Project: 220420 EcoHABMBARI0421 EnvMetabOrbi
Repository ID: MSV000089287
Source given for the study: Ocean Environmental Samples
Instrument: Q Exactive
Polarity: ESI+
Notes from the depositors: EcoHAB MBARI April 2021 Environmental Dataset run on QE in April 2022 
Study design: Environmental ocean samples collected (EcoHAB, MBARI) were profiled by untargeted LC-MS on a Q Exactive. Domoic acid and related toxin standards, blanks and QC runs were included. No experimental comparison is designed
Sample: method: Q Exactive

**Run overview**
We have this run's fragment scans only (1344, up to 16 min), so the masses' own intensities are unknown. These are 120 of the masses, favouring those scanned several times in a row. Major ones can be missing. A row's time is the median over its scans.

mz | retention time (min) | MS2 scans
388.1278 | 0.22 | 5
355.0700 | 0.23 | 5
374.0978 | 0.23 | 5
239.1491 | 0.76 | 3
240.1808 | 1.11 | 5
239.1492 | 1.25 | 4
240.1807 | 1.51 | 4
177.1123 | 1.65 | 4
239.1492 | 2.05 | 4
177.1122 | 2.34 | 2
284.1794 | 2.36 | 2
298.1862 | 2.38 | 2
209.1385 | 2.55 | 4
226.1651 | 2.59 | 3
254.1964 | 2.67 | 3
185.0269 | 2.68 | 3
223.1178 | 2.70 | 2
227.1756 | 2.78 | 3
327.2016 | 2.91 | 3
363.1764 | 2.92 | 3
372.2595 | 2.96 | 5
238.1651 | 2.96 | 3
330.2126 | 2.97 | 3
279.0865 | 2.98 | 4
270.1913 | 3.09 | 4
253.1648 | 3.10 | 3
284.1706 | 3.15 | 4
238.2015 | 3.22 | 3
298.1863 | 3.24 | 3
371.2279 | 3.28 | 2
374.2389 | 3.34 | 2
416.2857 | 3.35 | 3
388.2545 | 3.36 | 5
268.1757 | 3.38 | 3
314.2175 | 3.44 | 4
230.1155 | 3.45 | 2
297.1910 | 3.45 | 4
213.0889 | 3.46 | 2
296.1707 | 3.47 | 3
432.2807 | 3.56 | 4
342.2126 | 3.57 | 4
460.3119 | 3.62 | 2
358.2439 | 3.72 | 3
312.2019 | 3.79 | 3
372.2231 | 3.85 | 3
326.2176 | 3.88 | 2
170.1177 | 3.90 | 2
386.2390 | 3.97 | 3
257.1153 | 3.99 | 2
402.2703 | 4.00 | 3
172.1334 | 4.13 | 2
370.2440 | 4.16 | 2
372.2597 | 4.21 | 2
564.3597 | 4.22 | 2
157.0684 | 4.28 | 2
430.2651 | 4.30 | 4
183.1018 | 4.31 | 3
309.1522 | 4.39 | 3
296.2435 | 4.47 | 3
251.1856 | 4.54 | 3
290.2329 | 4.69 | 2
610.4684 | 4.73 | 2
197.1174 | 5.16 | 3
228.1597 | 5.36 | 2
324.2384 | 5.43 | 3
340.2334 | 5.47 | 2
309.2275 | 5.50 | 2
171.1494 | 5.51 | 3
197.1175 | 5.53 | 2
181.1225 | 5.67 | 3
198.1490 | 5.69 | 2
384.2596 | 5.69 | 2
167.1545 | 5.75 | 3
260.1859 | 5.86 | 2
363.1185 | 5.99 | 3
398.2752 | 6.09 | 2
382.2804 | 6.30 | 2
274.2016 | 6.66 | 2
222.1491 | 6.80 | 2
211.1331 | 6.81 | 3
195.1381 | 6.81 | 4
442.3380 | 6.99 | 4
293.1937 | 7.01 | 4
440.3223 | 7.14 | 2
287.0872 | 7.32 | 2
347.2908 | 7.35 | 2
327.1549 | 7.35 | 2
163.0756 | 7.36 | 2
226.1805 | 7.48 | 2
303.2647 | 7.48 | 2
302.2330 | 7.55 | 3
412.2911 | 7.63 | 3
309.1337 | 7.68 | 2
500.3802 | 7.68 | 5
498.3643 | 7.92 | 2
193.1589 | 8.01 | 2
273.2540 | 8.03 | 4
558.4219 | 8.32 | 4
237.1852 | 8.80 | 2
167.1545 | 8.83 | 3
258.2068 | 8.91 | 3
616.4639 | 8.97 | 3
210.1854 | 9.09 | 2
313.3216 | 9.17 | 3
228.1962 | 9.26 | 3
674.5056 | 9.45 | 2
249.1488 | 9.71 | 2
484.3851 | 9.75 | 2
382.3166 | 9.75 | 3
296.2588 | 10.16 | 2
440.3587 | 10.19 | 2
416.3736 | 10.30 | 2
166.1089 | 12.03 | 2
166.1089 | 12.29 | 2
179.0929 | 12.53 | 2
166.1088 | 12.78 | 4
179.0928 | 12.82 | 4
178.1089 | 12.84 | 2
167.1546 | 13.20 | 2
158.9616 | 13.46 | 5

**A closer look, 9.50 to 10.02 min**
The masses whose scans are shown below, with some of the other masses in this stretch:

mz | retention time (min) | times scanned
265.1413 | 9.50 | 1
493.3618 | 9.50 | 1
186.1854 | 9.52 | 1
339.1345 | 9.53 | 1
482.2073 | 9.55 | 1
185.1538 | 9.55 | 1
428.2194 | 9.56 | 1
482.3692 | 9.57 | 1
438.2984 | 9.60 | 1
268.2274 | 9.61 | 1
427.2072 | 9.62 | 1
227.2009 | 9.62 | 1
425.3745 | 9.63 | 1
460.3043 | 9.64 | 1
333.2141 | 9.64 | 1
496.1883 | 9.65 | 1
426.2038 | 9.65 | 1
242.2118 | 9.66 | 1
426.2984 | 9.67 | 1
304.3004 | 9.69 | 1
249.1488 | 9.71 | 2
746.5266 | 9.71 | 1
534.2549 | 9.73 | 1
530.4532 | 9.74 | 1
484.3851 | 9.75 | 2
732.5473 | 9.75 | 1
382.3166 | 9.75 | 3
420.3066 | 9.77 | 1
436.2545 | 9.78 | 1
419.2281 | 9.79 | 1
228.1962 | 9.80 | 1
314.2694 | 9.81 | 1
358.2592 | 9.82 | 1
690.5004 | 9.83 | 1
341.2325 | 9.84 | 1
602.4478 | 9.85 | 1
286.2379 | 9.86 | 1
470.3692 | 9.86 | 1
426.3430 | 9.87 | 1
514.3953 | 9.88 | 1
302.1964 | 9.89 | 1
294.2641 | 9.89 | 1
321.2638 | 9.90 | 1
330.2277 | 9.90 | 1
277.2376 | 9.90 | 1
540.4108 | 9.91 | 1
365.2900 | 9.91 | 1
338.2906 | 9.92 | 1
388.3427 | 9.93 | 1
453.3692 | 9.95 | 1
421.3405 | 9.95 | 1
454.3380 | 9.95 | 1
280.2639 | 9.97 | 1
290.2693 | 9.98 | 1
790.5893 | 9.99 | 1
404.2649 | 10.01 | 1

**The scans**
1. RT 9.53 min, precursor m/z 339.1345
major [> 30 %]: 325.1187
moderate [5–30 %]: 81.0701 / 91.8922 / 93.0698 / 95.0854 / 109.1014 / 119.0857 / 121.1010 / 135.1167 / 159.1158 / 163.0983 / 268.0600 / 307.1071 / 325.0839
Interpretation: Ion C19H19N2O4+, likely [M+H]+ of C19H18N2O4; structure open. Estimated probability 0.87.
Peaks: 325.1187 = C18H17N2O4+ (CH2 lost); 268.0600 = C15H10NO4+ (C4H9N lost); 121.1010 = C9H13+; 119.0857 = C9H11+; 109.1014 = C8H13+; 95.0854 = C7H11+; 93.0698 = C7H9+; 81.0701 = C6H9+

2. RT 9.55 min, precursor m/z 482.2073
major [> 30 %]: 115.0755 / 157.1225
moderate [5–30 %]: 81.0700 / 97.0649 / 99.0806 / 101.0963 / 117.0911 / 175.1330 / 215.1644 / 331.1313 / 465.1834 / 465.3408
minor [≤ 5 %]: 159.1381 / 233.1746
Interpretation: Candidate ion formulas, none certain: C29H28N3O4+, score 0.66. Top candidate: [M+H]+ of C29H27N3O4. Under C29H28N3O4+: assigned ions: 157.1225 C9H17O2+, 117.0911 C6H13O2+, 115.0755 C6H11O2+, 101.0963 C6H13O+, 99.0806 C6H11O+, 97.0649 C6H9O+, 81.0700 C6H9+.

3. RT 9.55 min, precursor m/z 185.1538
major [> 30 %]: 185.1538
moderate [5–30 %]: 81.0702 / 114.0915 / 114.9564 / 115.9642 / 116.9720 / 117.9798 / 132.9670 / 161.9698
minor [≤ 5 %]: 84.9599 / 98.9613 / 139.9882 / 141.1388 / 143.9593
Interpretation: The ion is C11H21O2+. May be an in-source fragment.

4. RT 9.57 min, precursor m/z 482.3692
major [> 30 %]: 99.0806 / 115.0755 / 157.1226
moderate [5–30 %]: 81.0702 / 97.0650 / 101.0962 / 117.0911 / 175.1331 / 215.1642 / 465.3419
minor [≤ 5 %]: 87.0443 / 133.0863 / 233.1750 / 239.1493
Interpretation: Ion C24H52NO8+, likely [M+NH4]+ of C24H48O8; structure open. Estimated probability 0.99.
Possible structures for C24H48O8 [M+NH4]+ (probability): C=CCOCC(C)OCC(C)OCC(C)OCC(C)OCC(C)OCC(C)OCC(C)O (in silico) 16%; 1,5,9,13,17,21,25,29-octaoxacyclodotriacontane, C1COCCCOCCCOCCCOCCCOCCCOCCCOCCCOC1 5%; CCC(C)(C)C(=O)OCCCOCCCOCCCOCCCOCCCOCCCO 5%; something else 74%
Peaks: 465.3419 = C24H49O8+ (NH3 lost); 215.1642 = C12H23O3+; 175.1331 = C9H19O3+; 157.1226 = C9H17O2+; 117.0911 = C6H13O2+; 115.0755 = C6H11O2+; 101.0962 = C6H13O+; 99.0806 = C6H11O+; 97.0650 = C6H9O+; 81.0702 = C6H9+

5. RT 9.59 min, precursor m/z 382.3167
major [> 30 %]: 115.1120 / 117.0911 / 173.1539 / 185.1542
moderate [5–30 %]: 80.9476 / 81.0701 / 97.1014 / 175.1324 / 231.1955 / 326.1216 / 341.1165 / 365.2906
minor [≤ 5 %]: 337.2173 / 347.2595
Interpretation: Ion C19H44NO6+, likely [M+NH4]+ of C19H40O6; structure open. Estimated probability 0.94. Likely class: Organooxygen compounds.
Possible structures for C19H40O6 [M+NH4]+ (probability): 5,8,11,14-tetramethyl-4,7,10,13,16-pentaoxaicosan-2-ol, CCCCOCC(C)OCC(C)OCC(C)OCC(C)OCC(C)O 47%; CCCCOC(C)COC(C)COC(C)COC(C)COC(C)CO 11%; CC(C)COC(C)COC(C)COC(C)COC(C)COC(C)CO 9%; something else 33%
Peaks: 365.2906 = C19H41O6+ (NH3 lost); 185.1542 = C11H21O2+; 175.1324 = C9H19O3+; 173.1539 = C10H21O2+; 117.0911 = C6H13O2+; 115.1120 = C7H15O+; 97.1014 = C7H13+; 81.0701 = C6H9+

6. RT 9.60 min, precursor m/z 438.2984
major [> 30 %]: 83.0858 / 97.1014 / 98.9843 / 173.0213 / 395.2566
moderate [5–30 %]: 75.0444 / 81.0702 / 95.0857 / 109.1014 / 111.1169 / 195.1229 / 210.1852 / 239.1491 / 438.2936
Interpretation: Tentatively the lipid LPE O-16:1 (C21H44NO6P, [M+H]+). Estimated probability 0.59.
Peaks: 438.2936 = C21H45NO6P+ precursor; 395.2566 = C19H40O6P+ (C2H5N lost); 210.1852 = C13H24NO+; 173.0213 = C3H10O6P+; 111.1169 = C8H15+; 109.1014 = C8H13+; 98.9843 = H4O4P+; 97.1014 = C7H13+; 95.0857 = C7H11+; 83.0858 = C6H11+; 81.0702 = C6H9+; 75.0444 = C3H7O2+

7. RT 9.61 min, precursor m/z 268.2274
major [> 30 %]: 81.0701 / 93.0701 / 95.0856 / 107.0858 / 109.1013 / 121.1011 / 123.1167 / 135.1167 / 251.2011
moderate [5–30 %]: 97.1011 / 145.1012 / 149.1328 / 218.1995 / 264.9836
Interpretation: The ion is C16H30NO2+. Estimated probability 0.97.
Peaks: 251.2011 = C16H27O2+ (NH3 lost); 149.1328 = C11H17+ (C5H13NO2 lost); 145.1012 = C11H13+; 135.1167 = C10H15+ (C6H15NO2 lost); 123.1167 = C9H15+ (C7H15NO2 lost); 121.1011 = C9H13+ (C7H17NO2 lost); 109.1013 = C8H13+ (C8H17NO2 lost); 107.0858 = C8H11+ (C8H19NO2 lost); 97.1011 = C7H13+ (C9H17NO2 lost); 95.0856 = C7H11+ (C9H19NO2 lost); 93.0701 = C7H9+ (C9H21NO2 lost); 81.0701 = C6H9+ (C10H21NO2 lost)

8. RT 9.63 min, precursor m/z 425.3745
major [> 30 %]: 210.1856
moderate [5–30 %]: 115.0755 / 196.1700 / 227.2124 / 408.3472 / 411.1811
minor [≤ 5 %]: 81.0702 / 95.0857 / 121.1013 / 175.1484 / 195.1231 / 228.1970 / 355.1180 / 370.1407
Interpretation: Ion formula probably C25H49N2O3+. Estimated probability 0.83.
Peaks: 408.3472 = C25H46NO3+ (NH3 lost); 228.1970 = C13H26NO2+ (C12H23NO lost); 227.2124 = C13H27N2O+ (C12H22O2 lost); 210.1856 = C13H24NO+; 196.1700 = C12H22NO+; 175.1484 = C13H19+; 115.0755 = C6H11O2+

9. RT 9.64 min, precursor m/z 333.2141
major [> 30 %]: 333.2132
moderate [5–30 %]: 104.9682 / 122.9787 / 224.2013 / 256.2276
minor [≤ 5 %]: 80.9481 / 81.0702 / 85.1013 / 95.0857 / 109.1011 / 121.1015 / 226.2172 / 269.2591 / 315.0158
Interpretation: Fragments with one fitting formula: 121.1015 C9H13+, 109.1011 C8H13+, 95.0857 C7H11+, 85.1013 C6H13+, 81.0702 C6H9+.

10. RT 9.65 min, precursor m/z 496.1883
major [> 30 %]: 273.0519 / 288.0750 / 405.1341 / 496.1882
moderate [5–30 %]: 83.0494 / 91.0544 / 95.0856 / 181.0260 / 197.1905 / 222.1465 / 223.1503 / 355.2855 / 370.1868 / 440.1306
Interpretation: Fragments with one fitting formula: 95.0856 C7H11+, 91.0544 C7H7+, 83.0494 C5H7O+.

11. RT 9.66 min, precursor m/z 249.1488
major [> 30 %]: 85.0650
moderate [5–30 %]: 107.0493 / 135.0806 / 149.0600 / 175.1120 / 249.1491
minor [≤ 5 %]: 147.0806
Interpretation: The ion is C15H21O3+. Estimated probability 1.00.
Peaks: 249.1491 = C15H21O3+ precursor; 175.1120 = C12H15O+ (C3H6O2 lost); 149.0600 = C9H9O2+ (C6H12O lost); 135.0806 = C9H11O+ (C6H10O2 lost); 107.0493 = C7H7O+ (C8H14O2 lost); 85.0650 = C5H9O+ (C10H12O2 lost)

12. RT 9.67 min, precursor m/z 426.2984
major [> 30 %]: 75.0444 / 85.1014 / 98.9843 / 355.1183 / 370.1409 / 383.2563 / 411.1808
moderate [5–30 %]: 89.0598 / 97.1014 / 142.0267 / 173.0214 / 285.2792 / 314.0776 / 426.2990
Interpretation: Tentatively the lipid LPE O-15:0 (C20H44NO6P, [M+H]+). Estimated probability 0.60.
Peaks: 426.2990 = C20H45NO6P+ precursor; 383.2563 = C18H40O6P+ (C2H5N lost); 285.2792 = C18H37O2+ (C2H8NO4P lost); 173.0214 = C3H10O6P+; 142.0267 = C2H9NO4P+; 98.9843 = H4O4P+; 97.1014 = C7H13+; 89.0598 = C4H9O2+; 85.1014 = C6H13+; 75.0444 = C3H7O2+

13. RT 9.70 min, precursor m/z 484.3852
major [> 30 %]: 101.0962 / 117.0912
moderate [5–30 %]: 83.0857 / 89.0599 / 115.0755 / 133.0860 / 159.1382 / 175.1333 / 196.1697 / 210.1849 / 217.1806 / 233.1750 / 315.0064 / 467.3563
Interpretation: Ion C24H54NO8+, likely [M+NH4]+ of C24H50O8; structure open. Estimated probability 0.95. Likely class: Organooxygen compounds.
Possible structures for C24H50O8 [M+NH4]+ (probability): CCCOC(C)COC(C)COC(C)COC(C)COC(C)COC(C)COC(C)CO 20%; CC(O)COC(C)COC(C)COC(C)COC(C)COC(C)COC(C)COC(C)C (in silico) 14%; something else 66%
Peaks: 233.1750 = C12H25O4+; 217.1806 = C12H25O3+; 210.1849 = C13H24NO+; 196.1697 = C12H22NO+; 175.1333 = C9H19O3+; 159.1382 = C9H19O2+; 133.0860 = C6H13O3+; 117.0912 = C6H13O2+; 115.0755 = C6H11O2+; 101.0962 = C6H13O+; 89.0599 = C4H9O2+; 83.0857 = C6H11+

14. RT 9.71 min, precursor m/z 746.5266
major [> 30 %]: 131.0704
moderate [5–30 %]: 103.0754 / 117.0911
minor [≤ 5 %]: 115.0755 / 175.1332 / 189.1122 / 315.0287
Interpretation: Ion C36H76NO14+, likely [M+NH4]+ of C36H72O14; structure open. Estimated probability 0.74.
Possible structures for C36H72O14 [M+NH4]+ (probability): CC(O)COC(C)COC(C)COC(C)COC(C)COC(C)COC(C)COC(C)COC(C)COC(C)COC(C)COC(C)C(=O)O (in silico) 10%; CC(O)COC(C)COC(C)COC(C)COC(C)COC(C)COC(C)COC(C)COC(C)COC(C)COC(C)COCCC(=O)O 5%; something else 85%
Peaks: 131.0704 = C6H11O3+; 117.0911 = C6H13O2+; 103.0754 = C5H11O2+

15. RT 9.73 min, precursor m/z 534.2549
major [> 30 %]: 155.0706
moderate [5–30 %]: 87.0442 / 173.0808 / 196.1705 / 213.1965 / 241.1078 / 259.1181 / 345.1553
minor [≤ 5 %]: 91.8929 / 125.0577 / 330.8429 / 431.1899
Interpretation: [M+NH4]+ of C24H36O12; best candidate, uncertain: CC1CC(=O)OC(C)CC(=O)OC(C)CC(=O)OC(C)CC(=O)OC(C)CC(=O)OC(C)CC(=O)O1. Estimated probability 0.60.
Possible structures for C24H36O12 [M+NH4]+ (probability): CC1CC(=O)OC(C)CC(=O)OC(C)CC(=O)OC(C)CC(=O)OC(C)CC(=O)OC(C)CC(=O)O1 60%; CCC1OC(=O)C(CC)OC(=O)C(CC)OC(=O)C(CC)OC(=O)C(CC)OC(=O)C(CC)OC1=O 9%; something else 31%
Peaks: 345.1553 = C16H25O8+ (C8H15NO4 lost); 259.1181 = C12H19O6+; 241.1078 = C12H17O5+; 196.1705 = C12H22NO+; 173.0808 = C8H13O4+; 155.0706 = C8H11O3+; 87.0442 = C4H7O2+

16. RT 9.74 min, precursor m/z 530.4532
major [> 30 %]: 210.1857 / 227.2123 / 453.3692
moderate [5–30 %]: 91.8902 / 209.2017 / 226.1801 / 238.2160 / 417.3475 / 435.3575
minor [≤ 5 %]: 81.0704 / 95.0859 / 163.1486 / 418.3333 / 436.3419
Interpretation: Candidate ion formulas, none certain: C29H60N3O5+, score 0.21.

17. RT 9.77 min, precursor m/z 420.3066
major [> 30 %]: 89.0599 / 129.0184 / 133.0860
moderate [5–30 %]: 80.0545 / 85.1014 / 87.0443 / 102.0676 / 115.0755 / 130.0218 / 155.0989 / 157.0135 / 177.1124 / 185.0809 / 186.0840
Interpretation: Fragments with one fitting formula: 157.0135 C6H5O5+, 133.0860 C6H13O3+, 129.0184 C5H5O4+, 115.0755 C6H11O2+, 89.0599 C4H9O2+, 87.0443 C4H7O2+, 85.1014 C6H13+. Often a marker: 133.0860 (polyethylene glycol unit), 89.0599 (polyethylene glycol unit); isomers are possible.

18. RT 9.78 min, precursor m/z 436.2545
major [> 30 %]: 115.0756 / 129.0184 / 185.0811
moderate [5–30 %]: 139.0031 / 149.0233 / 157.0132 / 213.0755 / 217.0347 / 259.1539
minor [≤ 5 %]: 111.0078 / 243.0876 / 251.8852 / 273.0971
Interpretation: Tentatively CCCCOC(=O)COC(=O)CC(O)(CC(=O)OCCCC)C(=O)OCCCC or a related isomer (C20H34O9, [M+NH4]+). Estimated probability 0.52. Likely class: Carboxylic acids and derivatives.
Peaks: 259.1539 = C13H23O5+ (C7H15NO4 lost); 217.0347 = C8H9O7+; 213.0755 = C10H13O5+; 185.0811 = C9H13O4+; 157.0132 = C6H5O5+; 149.0233 = C8H5O3+; 129.0184 = C5H5O4+; 115.0756 = C6H11O2+

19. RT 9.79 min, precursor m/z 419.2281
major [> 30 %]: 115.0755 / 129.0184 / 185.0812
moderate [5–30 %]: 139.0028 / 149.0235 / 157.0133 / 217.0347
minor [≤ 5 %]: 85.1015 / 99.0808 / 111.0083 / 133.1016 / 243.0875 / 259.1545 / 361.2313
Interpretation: Elutes with scan 18, and together they fit one molecule, C20H34O9, as [M+NH4]+ there and [M+H]+ here. Tentatively CCCCOC(=O)COC(=O)CC(O)(CC(=O)OCCCC)C(=O)OCCCC or a related isomer (C20H34O9, [M+H]+). Estimated probability 0.51. Likely class: Carboxylic acids and derivatives.
Peaks: 217.0347 = C8H9O7+; 185.0812 = C9H13O4+; 157.0133 = C6H5O5+; 149.0235 = C8H5O3+; 129.0184 = C5H5O4+; 115.0755 = C6H11O2+; 85.1015 = C6H13+

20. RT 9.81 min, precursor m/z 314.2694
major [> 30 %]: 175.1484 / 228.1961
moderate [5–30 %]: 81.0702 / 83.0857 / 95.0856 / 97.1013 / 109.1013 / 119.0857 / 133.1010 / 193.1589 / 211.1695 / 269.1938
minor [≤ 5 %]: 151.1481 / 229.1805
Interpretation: Ion formula probably C18H36NO3+. This spectrum alone may not be enough to confirm it. Estimated probability 0.55.
Peaks: 228.1961 = C13H26NO2+ (C5H10O lost); 211.1695 = C13H23O2+ (C5H13NO lost); 151.1481 = C11H19+ (C7H17NO3 lost); 133.1010 = C10H13+; 119.0857 = C9H11+; 109.1013 = C8H13+; 97.1013 = C7H13+; 95.0856 = C7H11+; 83.0857 = C6H11+; 81.0702 = C6H9+

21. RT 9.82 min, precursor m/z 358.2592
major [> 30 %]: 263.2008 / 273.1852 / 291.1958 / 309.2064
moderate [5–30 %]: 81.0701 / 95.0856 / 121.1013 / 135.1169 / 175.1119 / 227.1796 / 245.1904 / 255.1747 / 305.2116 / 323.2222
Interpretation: The ion is C19H36NO5+. Estimated probability 1.00.
Peaks: 323.2222 = C19H31O4+ (H2O + NH3 lost); 309.2064 = C18H29O4+; 305.2116 = C19H29O3+ (2 H2O + NH3 lost); 291.1958 = C18H27O3+; 273.1852 = C18H25O2+; 263.2008 = C17H27O2+; 255.1747 = C18H23O+; 245.1904 = C17H25O+; 227.1796 = C17H23+; 175.1119 = C12H15O+; 135.1169 = C10H15+; 121.1013 = C9H13+; 95.0856 = C7H11+; 81.0701 = C6H9+

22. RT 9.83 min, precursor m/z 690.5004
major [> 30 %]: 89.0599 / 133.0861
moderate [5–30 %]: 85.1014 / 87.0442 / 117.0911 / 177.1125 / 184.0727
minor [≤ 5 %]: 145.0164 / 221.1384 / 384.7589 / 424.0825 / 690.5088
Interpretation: Ion C33H72NO13+, likely [M+NH4]+ of C33H68O13; structure open. Estimated probability 0.94. Likely class: Organooxygen compounds.
Possible structures for C33H68O13 [M+NH4]+ (probability): CCCCCCCCCOCCOCCOCCOCCOCCOCCOCCOCCOCCOCCOCCOCCO 53%; something else 47%
Peaks: 690.5088 = C33H72NO13+ precursor; 221.1384 = C10H21O5+; 177.1125 = C8H17O4+; 133.0861 = C6H13O3+; 117.0911 = C6H13O2+; 89.0599 = C4H9O2+; 87.0442 = C4H7O2+; 85.1014 = C6H13+

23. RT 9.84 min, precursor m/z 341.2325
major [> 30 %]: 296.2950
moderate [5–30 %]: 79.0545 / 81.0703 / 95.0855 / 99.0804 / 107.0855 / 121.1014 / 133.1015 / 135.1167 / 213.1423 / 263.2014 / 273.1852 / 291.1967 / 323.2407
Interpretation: The ion is C19H33O5+. Another ion of the same compound would help confirm this.

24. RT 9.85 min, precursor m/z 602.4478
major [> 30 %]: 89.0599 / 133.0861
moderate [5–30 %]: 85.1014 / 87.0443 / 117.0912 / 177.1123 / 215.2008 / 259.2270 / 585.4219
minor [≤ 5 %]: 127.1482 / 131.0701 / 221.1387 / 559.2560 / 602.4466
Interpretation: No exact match. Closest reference: Polidocanol, CCCCCCCCCCCCOCCOCCOCCOCCOCCOCCOCCOCCOCCO ([M+NH4]+ 600.4681), shifted by +1.9793 (+O -CH2). Ion C29H64NO11+, neutral C29H60O11. Treat the relationship as a lead only.
Peaks: 602.4466 = C29H64NO11+ precursor; 585.4219 = C29H61O11+ (NH3 lost); 259.2270 = C15H31O3+; 221.1387 = C10H21O5+; 215.2008 = C13H27O2+; 177.1123 = C8H17O4+; 133.0861 = C6H13O3+; 131.0701 = C6H11O3+; 127.1482 = C9H19+; 117.0912 = C6H13O2+; 89.0599 = C4H9O2+; 87.0443 = C4H7O2+; 85.1014 = C6H13+

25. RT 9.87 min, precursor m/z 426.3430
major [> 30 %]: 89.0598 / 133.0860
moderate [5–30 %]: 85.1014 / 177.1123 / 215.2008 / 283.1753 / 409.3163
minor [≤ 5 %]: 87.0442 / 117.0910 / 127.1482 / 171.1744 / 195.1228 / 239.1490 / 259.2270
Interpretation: [M+NH4]+ of C21H44O7; best candidate, uncertain: CCCCCCCCCOCCOCCOCCOCCOCCOCCO. Estimated probability 0.66. Likely class: Organooxygen compounds.
Possible structures for C21H44O7 [M+NH4]+ (probability): CCCCCCCCCOCCOCCOCCOCCOCCOCCO 66%; something else 34%
Peaks: 409.3163 = C21H45O7+ (NH3 lost); 283.1753 = C12H27O7+ (C9H21N lost); 215.2008 = C13H27O2+; 177.1123 = C8H17O4+; 133.0860 = C6H13O3+; 89.0598 = C4H9O2+; 85.1014 = C6H13+

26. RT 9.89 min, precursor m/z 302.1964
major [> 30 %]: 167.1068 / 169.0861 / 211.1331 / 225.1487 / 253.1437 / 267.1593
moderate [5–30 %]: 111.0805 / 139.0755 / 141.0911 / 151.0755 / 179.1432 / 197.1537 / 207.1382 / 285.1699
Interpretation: The ion is C15H28NO5+. Estimated probability 1.00.
Peaks: 285.1699 = C15H25O5+ (NH3 lost); 267.1593 = C15H23O4+ (H2O + NH3 lost); 253.1437 = C14H21O4+; 225.1487 = C13H21O3+ (C2H7NO2 lost); 211.1331 = C12H19O3+ (C3H9NO2 lost); 207.1382 = C13H19O2+; 197.1537 = C12H21O2+ (C3H7NO3 lost); 179.1432 = C12H19O+ (C3H9NO4 lost); 169.0861 = C9H13O3+ (C6H15NO2 lost); 167.1068 = C10H15O2+ (C5H13NO3 lost); 151.0755 = C9H11O2+; 141.0911 = C8H13O2+ (C7H15NO3 lost); 139.0755 = C8H11O2+ (C7H17NO3 lost); 111.0805 = C7H11O+ (C8H17NO4 lost)

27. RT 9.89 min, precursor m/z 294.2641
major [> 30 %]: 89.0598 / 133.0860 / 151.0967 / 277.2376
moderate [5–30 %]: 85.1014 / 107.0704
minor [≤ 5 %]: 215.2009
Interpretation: Ion C15H36NO4+, likely [M+NH4]+ of C15H32O4; structure open. Estimated probability 0.99. Likely class: Organooxygen compounds.
Possible structures for C15H32O4 [M+NH4]+ (probability): 2-[2-(2-nonoxyethoxy)ethoxy]ethanol, CCCCCCCCCOCCOCCOCCO 45%; 2-[2-[2-(7-methyloctoxy)ethoxy]ethoxy]ethanol, CC(C)CCCCCCOCCOCCOCCO 4%; something else 51%
Peaks: 277.2376 = C15H33O4+ (NH3 lost); 151.0967 = C6H15O4+ (C9H21N lost); 107.0704 = C4H11O3+ (C11H25NO lost); 85.1014 = C6H13+

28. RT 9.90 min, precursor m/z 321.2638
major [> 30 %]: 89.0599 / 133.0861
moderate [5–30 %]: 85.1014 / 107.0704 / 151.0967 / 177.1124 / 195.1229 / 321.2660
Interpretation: The ion is C17H37O5+. Estimated probability 1.00. Likely class: Organooxygen compounds.
Peaks: 321.2660 = C17H37O5+ precursor; 195.1229 = C8H19O5+ (C9H18 lost); 151.0967 = C6H15O4+ (C11H22O lost); 107.0704 = C4H11O3+; 85.1014 = C6H13+

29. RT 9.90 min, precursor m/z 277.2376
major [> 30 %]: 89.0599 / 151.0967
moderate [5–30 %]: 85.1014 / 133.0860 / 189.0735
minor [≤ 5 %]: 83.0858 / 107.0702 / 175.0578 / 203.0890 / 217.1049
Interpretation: Appears at about the same time as scan 27, and the two masses fit one molecule, C15H32O4, as [M+NH4]+ there and [M+H]+ here. Likely 2-[2-(2-nonoxyethoxy)ethoxy]ethanol, CCCCCCCCCOCCOCCOCCO (C15H32O4, [M+H]+). Estimated probability 0.73. Likely class: Organooxygen compounds.
Possible structures for C15H32O4 [M+H]+ (probability): 2-[2-(2-nonoxyethoxy)ethoxy]ethanol, CCCCCCCCCOCCOCCOCCO 73%; 2-[2-[2-(2-methyloctoxy)ethoxy]ethoxy]ethanol, CCCCCCC(C)COCCOCCOCCO 3%; something else 24%
Peaks: 151.0967 = C6H15O4+ (C9H18 lost); 107.0702 = C4H11O3+ (C11H22O lost); 85.1014 = C6H13+ (C9H20O4 lost)

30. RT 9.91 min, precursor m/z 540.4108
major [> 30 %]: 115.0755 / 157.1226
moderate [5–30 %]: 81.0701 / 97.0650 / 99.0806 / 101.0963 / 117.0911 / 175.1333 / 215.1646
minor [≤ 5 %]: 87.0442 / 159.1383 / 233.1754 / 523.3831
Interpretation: Ion C27H58NO9+, likely [M+NH4]+ of C27H54O9; structure open. Estimated probability 0.97. Likely class: Organooxygen compounds.
Possible structures for C27H54O9 [M+NH4]+ (probability): C=CCOCC(C)OCC(C)OCC(C)OCC(C)OCC(C)OCC(C)OCC(C)OCC(C)O (in silico) 20%; something else 80%
Peaks: 215.1646 = C12H23O3+; 175.1333 = C9H19O3+; 157.1226 = C9H17O2+; 117.0911 = C6H13O2+; 115.0755 = C6H11O2+; 101.0963 = C6H13O+; 99.0806 = C6H11O+; 97.0650 = C6H9O+; 81.0701 = C6H9+

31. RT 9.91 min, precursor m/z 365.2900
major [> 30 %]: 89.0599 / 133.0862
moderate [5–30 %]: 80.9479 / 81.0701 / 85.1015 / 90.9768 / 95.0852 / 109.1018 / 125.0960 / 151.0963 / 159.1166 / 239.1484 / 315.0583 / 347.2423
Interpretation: The ion is C19H41O6+. Estimated probability 1.00. Likely class: Organooxygen compounds.
Peaks: 239.1484 = C10H23O6+ (C9H18 lost); 159.1166 = C12H15+; 151.0963 = C6H15O4+; 133.0862 = C6H13O3+; 125.0960 = C8H13O+; 109.1018 = C8H13+; 95.0852 = C7H11+; 89.0599 = C4H9O2+; 85.1015 = C6H13+; 81.0701 = C6H9+

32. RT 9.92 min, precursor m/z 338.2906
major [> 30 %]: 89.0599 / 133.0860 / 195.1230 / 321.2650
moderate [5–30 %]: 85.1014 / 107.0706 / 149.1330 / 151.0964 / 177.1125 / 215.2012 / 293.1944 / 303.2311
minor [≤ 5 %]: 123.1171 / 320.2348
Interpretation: Ion C17H40NO5+, likely [M+NH4]+ of C17H36O5; structure open. Estimated probability 0.98. Likely class: Organooxygen compounds.
Possible structures for C17H36O5 [M+NH4]+ (probability): 2-[2-[2-(2-nonoxyethoxy)ethoxy]ethoxy]ethanol, CCCCCCCCCOCCOCCOCCOCCO 34%; 2-[2-[2-[2-(7-methyloctoxy)ethoxy]ethoxy]ethoxy]ethanol, CC(C)CCCCCCOCCOCCOCCOCCO 6%; something else 60%
Peaks: 321.2650 = C17H37O5+ (NH3 lost); 195.1230 = C8H19O5+ (C9H21N lost); 151.0964 = C6H15O4+ (C11H25NO lost); 149.1330 = C11H17+; 107.0706 = C4H11O3+; 85.1014 = C6H13+

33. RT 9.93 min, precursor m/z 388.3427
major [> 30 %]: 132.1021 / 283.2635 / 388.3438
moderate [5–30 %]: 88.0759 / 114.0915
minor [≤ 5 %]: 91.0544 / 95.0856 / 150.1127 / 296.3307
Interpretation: The ion is C22H46NO4+. Estimated probability 1.00. Likely class: Fatty Acyls.
Peaks: 388.3438 = C22H46NO4+ precursor; 283.2635 = C18H35O2+ (C4H11NO2 lost); 150.1127 = C6H16NO3+; 132.1021 = C6H14NO2+; 114.0915 = C6H12NO+; 91.0544 = C7H7+; 88.0759 = C4H10NO+

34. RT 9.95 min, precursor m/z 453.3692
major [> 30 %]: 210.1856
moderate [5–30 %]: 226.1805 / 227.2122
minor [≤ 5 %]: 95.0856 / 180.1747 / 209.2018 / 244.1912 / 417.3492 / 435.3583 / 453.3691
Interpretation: Ion formula probably C26H49N2O4+. Estimated probability 0.85.
Peaks: 453.3691 = C26H49N2O4+ precursor; 227.2122 = C13H27N2O+; 226.1805 = C13H24NO2+; 210.1856 = C13H24NO+

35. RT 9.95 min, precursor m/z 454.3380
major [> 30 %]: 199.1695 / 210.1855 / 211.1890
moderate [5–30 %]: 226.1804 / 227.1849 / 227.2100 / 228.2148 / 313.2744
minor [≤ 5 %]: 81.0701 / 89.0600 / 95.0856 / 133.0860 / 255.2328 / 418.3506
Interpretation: Ion formula probably C22H48NO8+. This spectrum alone may not be enough to confirm it. Estimated probability 0.62.
Peaks: 313.2744 = C19H37O3+; 226.1804 = C13H24NO2+; 210.1855 = C13H24NO+; 199.1695 = C12H23O2+; 95.0856 = C7H11+; 89.0600 = C4H9O2+

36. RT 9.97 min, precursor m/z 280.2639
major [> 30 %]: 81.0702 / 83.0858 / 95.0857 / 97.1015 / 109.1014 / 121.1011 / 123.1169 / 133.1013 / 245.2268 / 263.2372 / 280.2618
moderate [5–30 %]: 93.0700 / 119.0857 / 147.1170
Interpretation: The ion is C18H34NO+. Estimated probability 0.99. Likely class: Fatty Acyls.
Peaks: 280.2618 = C18H34NO+ precursor; 263.2372 = C18H31O+ (NH3 lost); 245.2268 = C18H29+ (H2O + NH3 lost); 147.1170 = C11H15+; 133.1013 = C10H13+; 123.1169 = C9H15+ (C9H19NO lost); 121.1011 = C9H13+ (C9H21NO lost); 119.0857 = C9H11+; 109.1014 = C8H13+ (C10H21NO lost); 97.1015 = C7H13+ (C11H21NO lost); 95.0857 = C7H11+ (C11H23NO lost); 93.0700 = C7H9+ (C11H25NO lost); 83.0858 = C6H11+ (C12H23NO lost); 81.0702 = C6H9+ (C12H25NO lost)

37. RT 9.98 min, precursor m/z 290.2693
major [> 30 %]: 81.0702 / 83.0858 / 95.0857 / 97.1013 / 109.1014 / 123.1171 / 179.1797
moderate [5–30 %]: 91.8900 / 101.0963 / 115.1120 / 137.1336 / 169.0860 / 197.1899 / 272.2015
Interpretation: The ion is C16H36NO3+. Estimated probability 0.92.
Peaks: 197.1899 = C13H25O+; 179.1797 = C13H23+; 137.1336 = C10H17+; 123.1171 = C9H15+; 115.1120 = C7H15O+ (C9H21NO2 lost); 109.1014 = C8H13+; 101.0963 = C6H13O+ (C10H23NO2 lost); 97.1013 = C7H13+; 95.0857 = C7H11+; 83.0858 = C6H11+; 81.0702 = C6H9+

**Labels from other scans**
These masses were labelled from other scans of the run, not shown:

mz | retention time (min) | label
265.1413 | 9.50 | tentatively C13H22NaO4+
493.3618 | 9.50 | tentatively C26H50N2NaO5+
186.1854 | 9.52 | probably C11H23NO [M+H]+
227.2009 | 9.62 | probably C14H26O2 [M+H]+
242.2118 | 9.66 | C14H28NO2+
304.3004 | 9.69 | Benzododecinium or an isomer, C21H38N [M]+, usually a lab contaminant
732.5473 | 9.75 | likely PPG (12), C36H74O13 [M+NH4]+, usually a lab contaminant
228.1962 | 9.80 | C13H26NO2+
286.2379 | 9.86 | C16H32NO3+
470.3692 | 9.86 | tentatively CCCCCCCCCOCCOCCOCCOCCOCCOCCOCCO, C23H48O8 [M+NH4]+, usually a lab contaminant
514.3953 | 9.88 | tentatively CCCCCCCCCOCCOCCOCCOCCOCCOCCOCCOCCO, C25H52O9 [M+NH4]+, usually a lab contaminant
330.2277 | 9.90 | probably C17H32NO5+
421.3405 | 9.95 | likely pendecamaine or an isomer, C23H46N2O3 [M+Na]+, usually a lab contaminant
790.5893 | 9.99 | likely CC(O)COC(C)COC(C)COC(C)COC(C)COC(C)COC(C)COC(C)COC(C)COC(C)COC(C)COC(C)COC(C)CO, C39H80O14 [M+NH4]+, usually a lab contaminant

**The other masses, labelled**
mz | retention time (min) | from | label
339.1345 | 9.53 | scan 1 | probably C19H18N2O4 [M+H]+
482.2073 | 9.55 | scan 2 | unassigned
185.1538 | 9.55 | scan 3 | probably C11H21O2+
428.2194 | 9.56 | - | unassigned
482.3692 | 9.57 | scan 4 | probably C24H48O8 [M+NH4]+
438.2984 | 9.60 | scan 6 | tentatively LPE O-16:1, C21H44NO6P [M+H]+
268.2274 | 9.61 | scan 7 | C16H30NO2+
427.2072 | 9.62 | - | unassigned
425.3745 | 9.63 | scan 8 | tentatively C25H49N2O3+
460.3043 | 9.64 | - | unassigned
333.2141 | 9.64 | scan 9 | unassigned
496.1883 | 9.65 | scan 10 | unassigned
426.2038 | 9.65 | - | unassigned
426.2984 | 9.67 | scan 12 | tentatively LPE O-15:0, C20H44NO6P [M+H]+
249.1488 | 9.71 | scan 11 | C15H21O3+
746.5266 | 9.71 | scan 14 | probably C36H72O14 [M+NH4]+
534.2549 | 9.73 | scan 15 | tentatively CC1CC(=O)OC(C)CC(=O)OC(C)CC(=O)OC(C)CC(=O)OC(C)CC(=O)OC(C)CC(=O)O1, C24H36O12 [M+NH4]+, usually a lab contaminant
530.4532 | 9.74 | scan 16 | unassigned
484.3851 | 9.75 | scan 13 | probably C24H50O8 [M+NH4]+
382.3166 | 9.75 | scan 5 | probably C19H40O6 [M+NH4]+, in a PEG-type series, so probably a contaminant
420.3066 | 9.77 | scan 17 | unassigned
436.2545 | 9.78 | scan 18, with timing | probably [M+NH4]+ of the molecule that gives 419.2281 (C20H34O9), usually a lab contaminant
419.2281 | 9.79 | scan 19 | tentatively CCCCOC(=O)COC(=O)CC(O)(CC(=O)OCCCC)C(=O)OCCCC or an isomer, C20H34O9 [M+H]+, usually a lab contaminant
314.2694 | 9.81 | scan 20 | tentatively C18H36NO3+
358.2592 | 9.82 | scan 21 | C19H36NO5+
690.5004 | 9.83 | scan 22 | probably C33H68O13 [M+NH4]+
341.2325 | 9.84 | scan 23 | probably C19H33O5+
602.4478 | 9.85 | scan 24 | probably C29H60O11 [M+NH4]+
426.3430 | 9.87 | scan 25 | tentatively CCCCCCCCCOCCOCCOCCOCCOCCOCCO, C21H44O7 [M+NH4]+, usually a lab contaminant
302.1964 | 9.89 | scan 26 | C15H28NO5+
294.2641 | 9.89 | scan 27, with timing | probably [M+NH4]+ of the molecule that gives 277.2376 (likely 2-[2-(2-nonoxyethoxy)ethoxy]ethanol), usually a lab contaminant
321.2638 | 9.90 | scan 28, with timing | probably [M+H]+ of the molecule that gives 338.2906 (C17H36O5), in a PEG-type series, so probably a contaminant
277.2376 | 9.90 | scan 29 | likely 2-[2-(2-nonoxyethoxy)ethoxy]ethanol, C15H32O4 [M+H]+, usually a lab contaminant
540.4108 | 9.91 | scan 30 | probably C27H54O9 [M+NH4]+
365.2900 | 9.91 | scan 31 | C19H41O6+
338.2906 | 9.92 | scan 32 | probably C17H36O5 [M+NH4]+, in a PEG-type series, so probably a contaminant
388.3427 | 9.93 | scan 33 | C22H46NO4+
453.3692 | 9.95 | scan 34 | tentatively C26H49N2O4+
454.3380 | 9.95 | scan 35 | tentatively C22H48NO8+
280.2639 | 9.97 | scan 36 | C18H34NO+
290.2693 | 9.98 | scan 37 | C16H36NO3+
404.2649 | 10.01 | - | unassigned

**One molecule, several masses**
- At 9.79 min, 2 masses probably come from one molecule, tentatively CCCCOC(=O)COC(=O)CC(O)(CC(=O)OCCCC)C(=O)OCCCC or an isomer (C20H34O9), usually a lab contaminant: 419.2281 [M+H]+ and 436.2545 [M+NH4]+.
- At 9.90 min, 2 masses probably come from one molecule, likely 2-[2-(2-nonoxyethoxy)ethoxy]ethanol (C15H32O4), usually a lab contaminant: 277.2376 [M+H]+ and 294.2641 [M+NH4]+.
- At 9.92 min, 2 masses probably come from one molecule, C17H36O5, in a PEG-type series, so probably a contaminant: 338.2906 [M+NH4]+ and 321.2638 [M+H]+.